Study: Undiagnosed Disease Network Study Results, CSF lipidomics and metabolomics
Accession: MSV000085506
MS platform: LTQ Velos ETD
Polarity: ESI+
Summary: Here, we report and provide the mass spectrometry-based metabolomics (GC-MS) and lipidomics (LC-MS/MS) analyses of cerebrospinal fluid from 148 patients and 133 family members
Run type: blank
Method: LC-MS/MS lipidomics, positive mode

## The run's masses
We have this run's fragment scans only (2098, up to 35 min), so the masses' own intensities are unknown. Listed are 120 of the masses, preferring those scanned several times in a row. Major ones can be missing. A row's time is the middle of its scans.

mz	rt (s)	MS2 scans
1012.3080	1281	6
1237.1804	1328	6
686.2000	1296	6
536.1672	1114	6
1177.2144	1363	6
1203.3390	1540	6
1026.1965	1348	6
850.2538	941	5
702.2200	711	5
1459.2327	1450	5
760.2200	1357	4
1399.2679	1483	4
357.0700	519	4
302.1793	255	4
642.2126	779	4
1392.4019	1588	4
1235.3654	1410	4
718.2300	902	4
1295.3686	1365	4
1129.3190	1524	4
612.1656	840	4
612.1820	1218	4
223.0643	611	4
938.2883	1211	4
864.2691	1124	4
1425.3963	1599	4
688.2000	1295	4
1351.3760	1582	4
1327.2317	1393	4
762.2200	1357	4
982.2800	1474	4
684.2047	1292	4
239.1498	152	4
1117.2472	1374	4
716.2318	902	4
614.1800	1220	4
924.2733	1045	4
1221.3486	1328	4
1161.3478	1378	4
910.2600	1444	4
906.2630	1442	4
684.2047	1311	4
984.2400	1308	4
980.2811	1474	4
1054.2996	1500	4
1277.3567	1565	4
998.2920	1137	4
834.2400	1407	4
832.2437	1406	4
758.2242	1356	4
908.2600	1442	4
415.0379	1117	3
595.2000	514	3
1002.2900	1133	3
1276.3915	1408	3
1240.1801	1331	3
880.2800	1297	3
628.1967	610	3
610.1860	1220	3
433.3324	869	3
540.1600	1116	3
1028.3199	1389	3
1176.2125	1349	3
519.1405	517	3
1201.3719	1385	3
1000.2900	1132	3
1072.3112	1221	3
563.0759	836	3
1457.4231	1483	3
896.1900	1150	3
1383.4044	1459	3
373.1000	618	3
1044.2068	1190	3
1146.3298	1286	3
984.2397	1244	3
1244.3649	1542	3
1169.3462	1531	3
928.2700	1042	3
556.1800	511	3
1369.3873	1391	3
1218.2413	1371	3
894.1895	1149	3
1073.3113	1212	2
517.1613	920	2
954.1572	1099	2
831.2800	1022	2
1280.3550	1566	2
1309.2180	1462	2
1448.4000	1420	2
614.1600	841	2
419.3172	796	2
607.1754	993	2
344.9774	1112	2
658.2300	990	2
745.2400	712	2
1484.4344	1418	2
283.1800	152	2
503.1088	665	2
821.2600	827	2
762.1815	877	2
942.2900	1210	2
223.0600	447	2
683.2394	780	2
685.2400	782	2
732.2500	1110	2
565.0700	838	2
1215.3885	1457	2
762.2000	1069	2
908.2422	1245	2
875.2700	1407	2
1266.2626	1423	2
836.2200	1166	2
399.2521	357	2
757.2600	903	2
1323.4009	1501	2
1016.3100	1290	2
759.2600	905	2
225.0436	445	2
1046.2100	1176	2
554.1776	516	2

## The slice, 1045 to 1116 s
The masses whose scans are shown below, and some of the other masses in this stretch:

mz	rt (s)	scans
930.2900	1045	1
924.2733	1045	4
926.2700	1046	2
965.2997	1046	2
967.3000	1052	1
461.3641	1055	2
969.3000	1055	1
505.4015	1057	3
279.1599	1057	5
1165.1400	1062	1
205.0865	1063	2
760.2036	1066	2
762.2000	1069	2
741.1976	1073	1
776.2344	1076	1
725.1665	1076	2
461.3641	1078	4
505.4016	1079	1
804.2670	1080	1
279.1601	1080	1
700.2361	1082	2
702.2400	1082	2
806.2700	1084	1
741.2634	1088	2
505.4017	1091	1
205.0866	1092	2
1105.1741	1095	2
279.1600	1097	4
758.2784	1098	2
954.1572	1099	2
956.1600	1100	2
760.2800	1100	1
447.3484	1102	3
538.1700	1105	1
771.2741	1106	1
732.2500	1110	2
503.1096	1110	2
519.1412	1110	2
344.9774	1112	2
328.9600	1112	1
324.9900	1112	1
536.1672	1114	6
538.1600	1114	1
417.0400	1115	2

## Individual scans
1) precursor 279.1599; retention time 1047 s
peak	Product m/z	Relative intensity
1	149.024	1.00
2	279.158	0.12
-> Ion C16H23O4+, likely [M+H]+ of C16H22O4; structure open. Confidence 0.90. Likely class: Benzene and substituted derivatives.
Peak formulas, by exact mass: 149.024: C8H5O3+; 279.158: C16H23O4+ precursor
Structure candidates for C16H22O4 [M+H]+, most likely first: Dibutyl phthalate, CCCCOC(=O)c1ccccc1C(=O)OCCCC (0.26); Octyl hydrogen phthalate, CCCCCCCCOC(=O)c1ccccc1C(=O)O (0.08); Diisobutyl phthalate, CC(C)COC(=O)c1ccccc1C(=O)OCC(C)C (0.06); none of these (0.60)

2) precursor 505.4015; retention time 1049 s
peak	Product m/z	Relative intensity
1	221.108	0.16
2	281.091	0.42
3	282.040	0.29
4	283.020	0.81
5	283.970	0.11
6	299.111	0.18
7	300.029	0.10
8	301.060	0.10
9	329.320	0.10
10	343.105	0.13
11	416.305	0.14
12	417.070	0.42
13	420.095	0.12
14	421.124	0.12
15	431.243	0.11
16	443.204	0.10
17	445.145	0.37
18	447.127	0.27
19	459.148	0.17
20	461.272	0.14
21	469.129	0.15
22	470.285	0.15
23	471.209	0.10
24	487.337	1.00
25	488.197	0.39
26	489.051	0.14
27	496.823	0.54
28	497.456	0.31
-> Best ion formula, uncertain: C30H53N2O4+. This scan alone may not settle the call. Much of the strong signal is not assigned to this ion.

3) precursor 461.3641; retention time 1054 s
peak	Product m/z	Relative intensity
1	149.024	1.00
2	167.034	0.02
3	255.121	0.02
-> Ion C29H49O4+, likely [M+H]+ of C29H48O4; structure open. Confidence 0.98. Likely class: Benzene and substituted derivatives.
Peak formulas, by exact mass: 149.024: C8H5O3+
Structure candidates for C29H48O4 [M+H]+, most likely first: 1-O-decyl 2-O-undecyl benzene-1,2-dicarboxylate, CCCCCCCCCCCOC(=O)c1ccccc1C(=O)OCCCCCCCCCC (0.23); 2-henicosoxycarbonylbenzoic acid, CCCCCCCCCCCCCCCCCCCCCOC(=O)c1ccccc1C(=O)O (0.11); none of these (0.66)

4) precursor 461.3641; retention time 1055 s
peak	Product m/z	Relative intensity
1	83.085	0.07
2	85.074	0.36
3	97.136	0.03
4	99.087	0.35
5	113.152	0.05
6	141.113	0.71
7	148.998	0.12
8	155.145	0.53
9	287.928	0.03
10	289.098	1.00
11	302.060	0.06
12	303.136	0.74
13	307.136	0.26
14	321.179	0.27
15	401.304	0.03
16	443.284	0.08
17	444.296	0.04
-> Best ion formula, uncertain: C29H49O4+. This scan alone may not settle the call. Much of the strong signal is not assigned to this ion.

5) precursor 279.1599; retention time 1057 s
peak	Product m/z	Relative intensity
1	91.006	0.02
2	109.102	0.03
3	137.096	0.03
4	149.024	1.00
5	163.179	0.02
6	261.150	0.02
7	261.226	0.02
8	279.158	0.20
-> [M+H]+ of C16H22O4; a weak lead is Dibutyl phthalate, CCCCOC(=O)c1ccccc1C(=O)OCCCC or something close to it. Confidence 0.51. Likely class: Benzene and substituted derivatives.
Peak formulas, by exact mass: 149.024: C8H5O3+; 279.158: C16H23O4+ precursor

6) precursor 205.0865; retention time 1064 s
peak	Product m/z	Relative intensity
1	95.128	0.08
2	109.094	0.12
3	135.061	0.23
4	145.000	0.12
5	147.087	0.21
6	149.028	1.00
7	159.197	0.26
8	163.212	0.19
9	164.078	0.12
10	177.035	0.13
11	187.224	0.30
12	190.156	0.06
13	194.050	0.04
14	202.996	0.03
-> Best ion formula, uncertain: C12H13O3+. This scan alone may not settle the call. Much of the strong signal is not assigned to this ion.

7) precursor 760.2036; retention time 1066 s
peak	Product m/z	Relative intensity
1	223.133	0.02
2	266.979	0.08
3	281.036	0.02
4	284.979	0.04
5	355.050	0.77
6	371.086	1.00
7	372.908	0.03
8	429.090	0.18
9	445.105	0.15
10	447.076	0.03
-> Likely siloxane background ion. This scan alone may not settle the call. Confidence 0.93.

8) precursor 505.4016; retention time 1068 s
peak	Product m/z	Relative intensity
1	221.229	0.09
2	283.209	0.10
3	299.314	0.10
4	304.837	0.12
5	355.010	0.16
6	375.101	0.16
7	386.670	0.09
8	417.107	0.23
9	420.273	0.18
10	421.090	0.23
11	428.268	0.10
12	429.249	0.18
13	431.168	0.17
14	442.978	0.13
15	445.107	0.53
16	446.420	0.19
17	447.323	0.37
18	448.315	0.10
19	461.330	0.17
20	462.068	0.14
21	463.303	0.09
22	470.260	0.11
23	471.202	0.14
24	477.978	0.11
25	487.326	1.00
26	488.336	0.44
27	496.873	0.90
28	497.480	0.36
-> Best ion formula, uncertain: C30H53N2O4+. This scan alone may not settle the call.

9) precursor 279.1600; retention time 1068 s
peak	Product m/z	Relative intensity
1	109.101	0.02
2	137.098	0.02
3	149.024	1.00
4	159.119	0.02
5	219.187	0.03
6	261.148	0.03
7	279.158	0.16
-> [M+H]+ of C16H22O4; a weak lead is Dibutyl phthalate, CCCCOC(=O)c1ccccc1C(=O)OCCCC or something close to it. Confidence 0.51. Likely class: Benzene and substituted derivatives.
Peak formulas, by exact mass: 149.024: C8H5O3+; 279.158: C16H23O4+ precursor

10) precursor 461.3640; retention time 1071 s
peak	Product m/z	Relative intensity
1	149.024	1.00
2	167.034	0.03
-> Ion C29H49O4+, likely [M+H]+ of C29H48O4; structure open. Confidence 0.97. Likely class: Benzene and substituted derivatives.
Peak formulas, by exact mass: 149.024: C8H5O3+
Structure candidates for C29H48O4 [M+H]+, most likely first: 1-O-decyl 2-O-undecyl benzene-1,2-dicarboxylate, CCCCCCCCCCCOC(=O)c1ccccc1C(=O)OCCCCCCCCCC (0.18); 2-henicosoxycarbonylbenzoic acid, CCCCCCCCCCCCCCCCCCCCCOC(=O)c1ccccc1C(=O)O (0.13); none of these (0.69)

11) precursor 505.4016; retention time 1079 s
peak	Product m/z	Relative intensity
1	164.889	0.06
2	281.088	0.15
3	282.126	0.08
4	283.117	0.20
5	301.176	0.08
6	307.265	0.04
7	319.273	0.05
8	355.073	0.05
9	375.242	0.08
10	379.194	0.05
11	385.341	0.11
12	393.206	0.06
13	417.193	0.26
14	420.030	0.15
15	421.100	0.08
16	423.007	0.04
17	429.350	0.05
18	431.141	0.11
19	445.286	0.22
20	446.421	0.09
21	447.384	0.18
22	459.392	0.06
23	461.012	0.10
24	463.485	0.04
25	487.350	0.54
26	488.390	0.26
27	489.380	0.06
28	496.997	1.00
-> Best ion formula, uncertain: C30H53N2O4+. This scan alone may not settle the call. Much of the strong signal is not assigned to this ion.

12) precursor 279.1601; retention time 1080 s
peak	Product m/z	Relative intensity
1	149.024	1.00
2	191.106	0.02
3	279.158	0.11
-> Ion C16H23O4+, likely [M+H]+ of C16H22O4; structure open. Confidence 0.83. Likely class: Benzene and substituted derivatives.
Peak formulas, by exact mass: 149.024: C8H5O3+; 279.158: C16H23O4+ precursor
Structure candidates for C16H22O4 [M+H]+, most likely first: Diisobutyl phthalate, CC(C)COC(=O)c1ccccc1C(=O)OCC(C)C (0.26); Octyl hydrogen phthalate, CCCCCCCCOC(=O)c1ccccc1C(=O)O (0.05); Dibutyl phthalate, CCCCOC(=O)c1ccccc1C(=O)OCCCC (0.04); none of these (0.65)

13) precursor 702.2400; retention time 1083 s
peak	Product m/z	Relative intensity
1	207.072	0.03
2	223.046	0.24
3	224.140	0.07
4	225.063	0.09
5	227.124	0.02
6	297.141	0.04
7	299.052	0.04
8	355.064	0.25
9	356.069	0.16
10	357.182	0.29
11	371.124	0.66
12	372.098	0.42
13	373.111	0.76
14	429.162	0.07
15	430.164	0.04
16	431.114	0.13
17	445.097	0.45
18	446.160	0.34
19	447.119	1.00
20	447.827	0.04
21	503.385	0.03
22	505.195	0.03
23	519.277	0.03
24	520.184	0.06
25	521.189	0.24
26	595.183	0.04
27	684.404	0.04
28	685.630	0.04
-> Likely siloxane background ion. This scan alone may not settle the call. Confidence 0.93.

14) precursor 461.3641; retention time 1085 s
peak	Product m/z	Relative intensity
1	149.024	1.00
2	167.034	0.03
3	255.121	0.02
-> Ion C29H49O4+, likely [M+H]+ of C29H48O4; structure open. Confidence 0.98. Likely class: Benzene and substituted derivatives.
Peak formulas, by exact mass: 149.024: C8H5O3+
Structure candidates for C29H48O4 [M+H]+, most likely first: 1-O-decyl 2-O-undecyl benzene-1,2-dicarboxylate, CCCCCCCCCCCOC(=O)c1ccccc1C(=O)OCCCCCCCCCC (0.23); 2-henicosoxycarbonylbenzoic acid, CCCCCCCCCCCCCCCCCCCCCOC(=O)c1ccccc1C(=O)O (0.11); none of these (0.66)

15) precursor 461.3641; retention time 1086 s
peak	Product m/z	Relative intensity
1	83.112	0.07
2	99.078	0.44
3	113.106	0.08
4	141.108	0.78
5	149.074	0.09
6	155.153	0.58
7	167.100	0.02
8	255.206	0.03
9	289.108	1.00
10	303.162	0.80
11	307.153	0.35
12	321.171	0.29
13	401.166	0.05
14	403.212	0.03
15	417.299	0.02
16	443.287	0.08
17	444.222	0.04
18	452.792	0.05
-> The ion is C29H49O4+. This scan alone may not settle the call. Much of the strong signal is not assigned to this ion.

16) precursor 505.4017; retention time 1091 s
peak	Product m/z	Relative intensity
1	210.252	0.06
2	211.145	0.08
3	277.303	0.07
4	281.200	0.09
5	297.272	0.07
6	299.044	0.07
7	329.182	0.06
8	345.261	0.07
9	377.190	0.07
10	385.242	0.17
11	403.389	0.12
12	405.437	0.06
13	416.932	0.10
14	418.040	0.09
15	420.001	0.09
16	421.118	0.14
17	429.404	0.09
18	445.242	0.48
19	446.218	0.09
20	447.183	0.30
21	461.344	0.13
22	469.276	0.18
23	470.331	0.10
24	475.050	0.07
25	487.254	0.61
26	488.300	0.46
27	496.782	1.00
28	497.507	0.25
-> Best ion formula, uncertain: C30H53N2O4+. This scan alone may not settle the call.

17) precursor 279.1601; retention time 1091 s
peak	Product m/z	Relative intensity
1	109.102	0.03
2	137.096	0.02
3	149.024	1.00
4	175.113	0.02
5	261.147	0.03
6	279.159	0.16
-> [M+H]+ of C16H22O4; a weak lead is Dibutyl phthalate, CCCCOC(=O)c1ccccc1C(=O)OCCCC or something close to it. Confidence 0.51. Likely class: Benzene and substituted derivatives.
Peak formulas, by exact mass: 149.024: C8H5O3+; 279.159: C16H23O4+ precursor

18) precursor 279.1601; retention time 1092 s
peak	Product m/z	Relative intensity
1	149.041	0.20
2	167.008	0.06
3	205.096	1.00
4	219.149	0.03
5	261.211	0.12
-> The ion is C16H23O4+. This scan alone may not settle the call. Much of the strong signal is not assigned to this ion.

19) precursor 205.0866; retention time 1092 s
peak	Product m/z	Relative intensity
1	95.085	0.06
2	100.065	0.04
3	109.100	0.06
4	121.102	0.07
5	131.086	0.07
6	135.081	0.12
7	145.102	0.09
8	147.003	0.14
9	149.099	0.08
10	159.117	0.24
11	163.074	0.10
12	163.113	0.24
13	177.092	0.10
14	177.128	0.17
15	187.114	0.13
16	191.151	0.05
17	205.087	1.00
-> Best ion formula, uncertain: C12H13O3+. This scan alone may not settle the call.

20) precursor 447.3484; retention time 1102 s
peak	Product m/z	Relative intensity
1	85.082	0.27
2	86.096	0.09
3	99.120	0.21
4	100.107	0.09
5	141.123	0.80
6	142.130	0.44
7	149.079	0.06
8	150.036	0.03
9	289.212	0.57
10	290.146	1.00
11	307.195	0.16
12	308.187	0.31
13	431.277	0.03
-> Best ion formula, uncertain: C28H47O4+. This scan alone may not settle the call. Much of the strong signal is not assigned to this ion.

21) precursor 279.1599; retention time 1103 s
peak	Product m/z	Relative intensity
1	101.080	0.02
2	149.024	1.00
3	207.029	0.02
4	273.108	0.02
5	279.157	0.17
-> Ion C16H23O4+, likely [M+H]+ of C16H22O4; structure open. Confidence 0.95. Likely class: Benzene and substituted derivatives.
Peak formulas, by exact mass: 149.024: C8H5O3+; 279.157: C16H23O4+ precursor
Structure candidates for C16H22O4 [M+H]+, most likely first: Diisobutyl phthalate, CC(C)COC(=O)c1ccccc1C(=O)OCC(C)C (0.15); Octyl hydrogen phthalate, CCCCCCCCOC(=O)c1ccccc1C(=O)O (0.06); Dibutyl phthalate, CCCCOC(=O)c1ccccc1C(=O)OCCCC (0.06); none of these (0.73)

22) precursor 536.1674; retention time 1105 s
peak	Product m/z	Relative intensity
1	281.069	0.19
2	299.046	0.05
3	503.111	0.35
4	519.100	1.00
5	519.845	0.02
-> Likely siloxane background ion. This scan alone may not settle the call. Confidence 0.93.

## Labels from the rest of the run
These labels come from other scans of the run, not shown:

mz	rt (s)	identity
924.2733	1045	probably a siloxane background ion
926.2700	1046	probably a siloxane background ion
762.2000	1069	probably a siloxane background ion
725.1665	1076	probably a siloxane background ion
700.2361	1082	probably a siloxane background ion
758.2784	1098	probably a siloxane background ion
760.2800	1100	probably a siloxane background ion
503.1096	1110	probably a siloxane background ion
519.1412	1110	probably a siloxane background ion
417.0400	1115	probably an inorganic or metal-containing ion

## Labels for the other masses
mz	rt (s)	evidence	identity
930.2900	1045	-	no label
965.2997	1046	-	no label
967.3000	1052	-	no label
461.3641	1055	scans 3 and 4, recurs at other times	probably C29H48O4 [M+H]+ (perhaps background, or a peak's tail)
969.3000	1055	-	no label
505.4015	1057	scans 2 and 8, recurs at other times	tentatively C30H53N2O4+ (the spectrum may be mixed) (perhaps background, or a peak's tail)
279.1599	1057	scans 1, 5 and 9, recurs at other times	tentatively Dibutyl phthalate or an isomer, C16H22O4 [M+H]+, usually a lab contaminant (perhaps background, or a peak's tail)
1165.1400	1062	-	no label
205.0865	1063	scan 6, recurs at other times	tentatively C12H13O3+ (the spectrum may be mixed) (perhaps background, or a peak's tail)
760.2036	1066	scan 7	probably a siloxane background ion
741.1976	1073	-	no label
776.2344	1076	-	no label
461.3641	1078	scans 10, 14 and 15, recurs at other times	probably C29H48O4 [M+H]+ (perhaps background, or a peak's tail)
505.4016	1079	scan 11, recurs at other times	tentatively C30H53N2O4+ (the spectrum may be mixed) (perhaps background, or a peak's tail)
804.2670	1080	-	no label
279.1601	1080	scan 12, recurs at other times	probably C16H22O4 [M+H]+ (perhaps background, or a peak's tail)
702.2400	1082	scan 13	probably a siloxane background ion
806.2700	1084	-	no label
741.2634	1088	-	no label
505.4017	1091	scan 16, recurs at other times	tentatively C30H53N2O4+ (perhaps background, or a peak's tail)
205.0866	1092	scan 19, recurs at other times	tentatively C12H13O3+ (perhaps background, or a peak's tail)
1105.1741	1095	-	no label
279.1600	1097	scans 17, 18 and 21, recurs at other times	tentatively Dibutyl phthalate or an isomer, C16H22O4 [M+H]+, usually a lab contaminant (perhaps background, or a peak's tail)
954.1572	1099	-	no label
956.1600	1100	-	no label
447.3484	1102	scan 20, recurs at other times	tentatively C28H47O4+ (the spectrum may be mixed) (perhaps background, or a peak's tail)
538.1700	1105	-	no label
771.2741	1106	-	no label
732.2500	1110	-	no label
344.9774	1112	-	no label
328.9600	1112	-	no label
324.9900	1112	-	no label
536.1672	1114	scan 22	probably a siloxane background ion
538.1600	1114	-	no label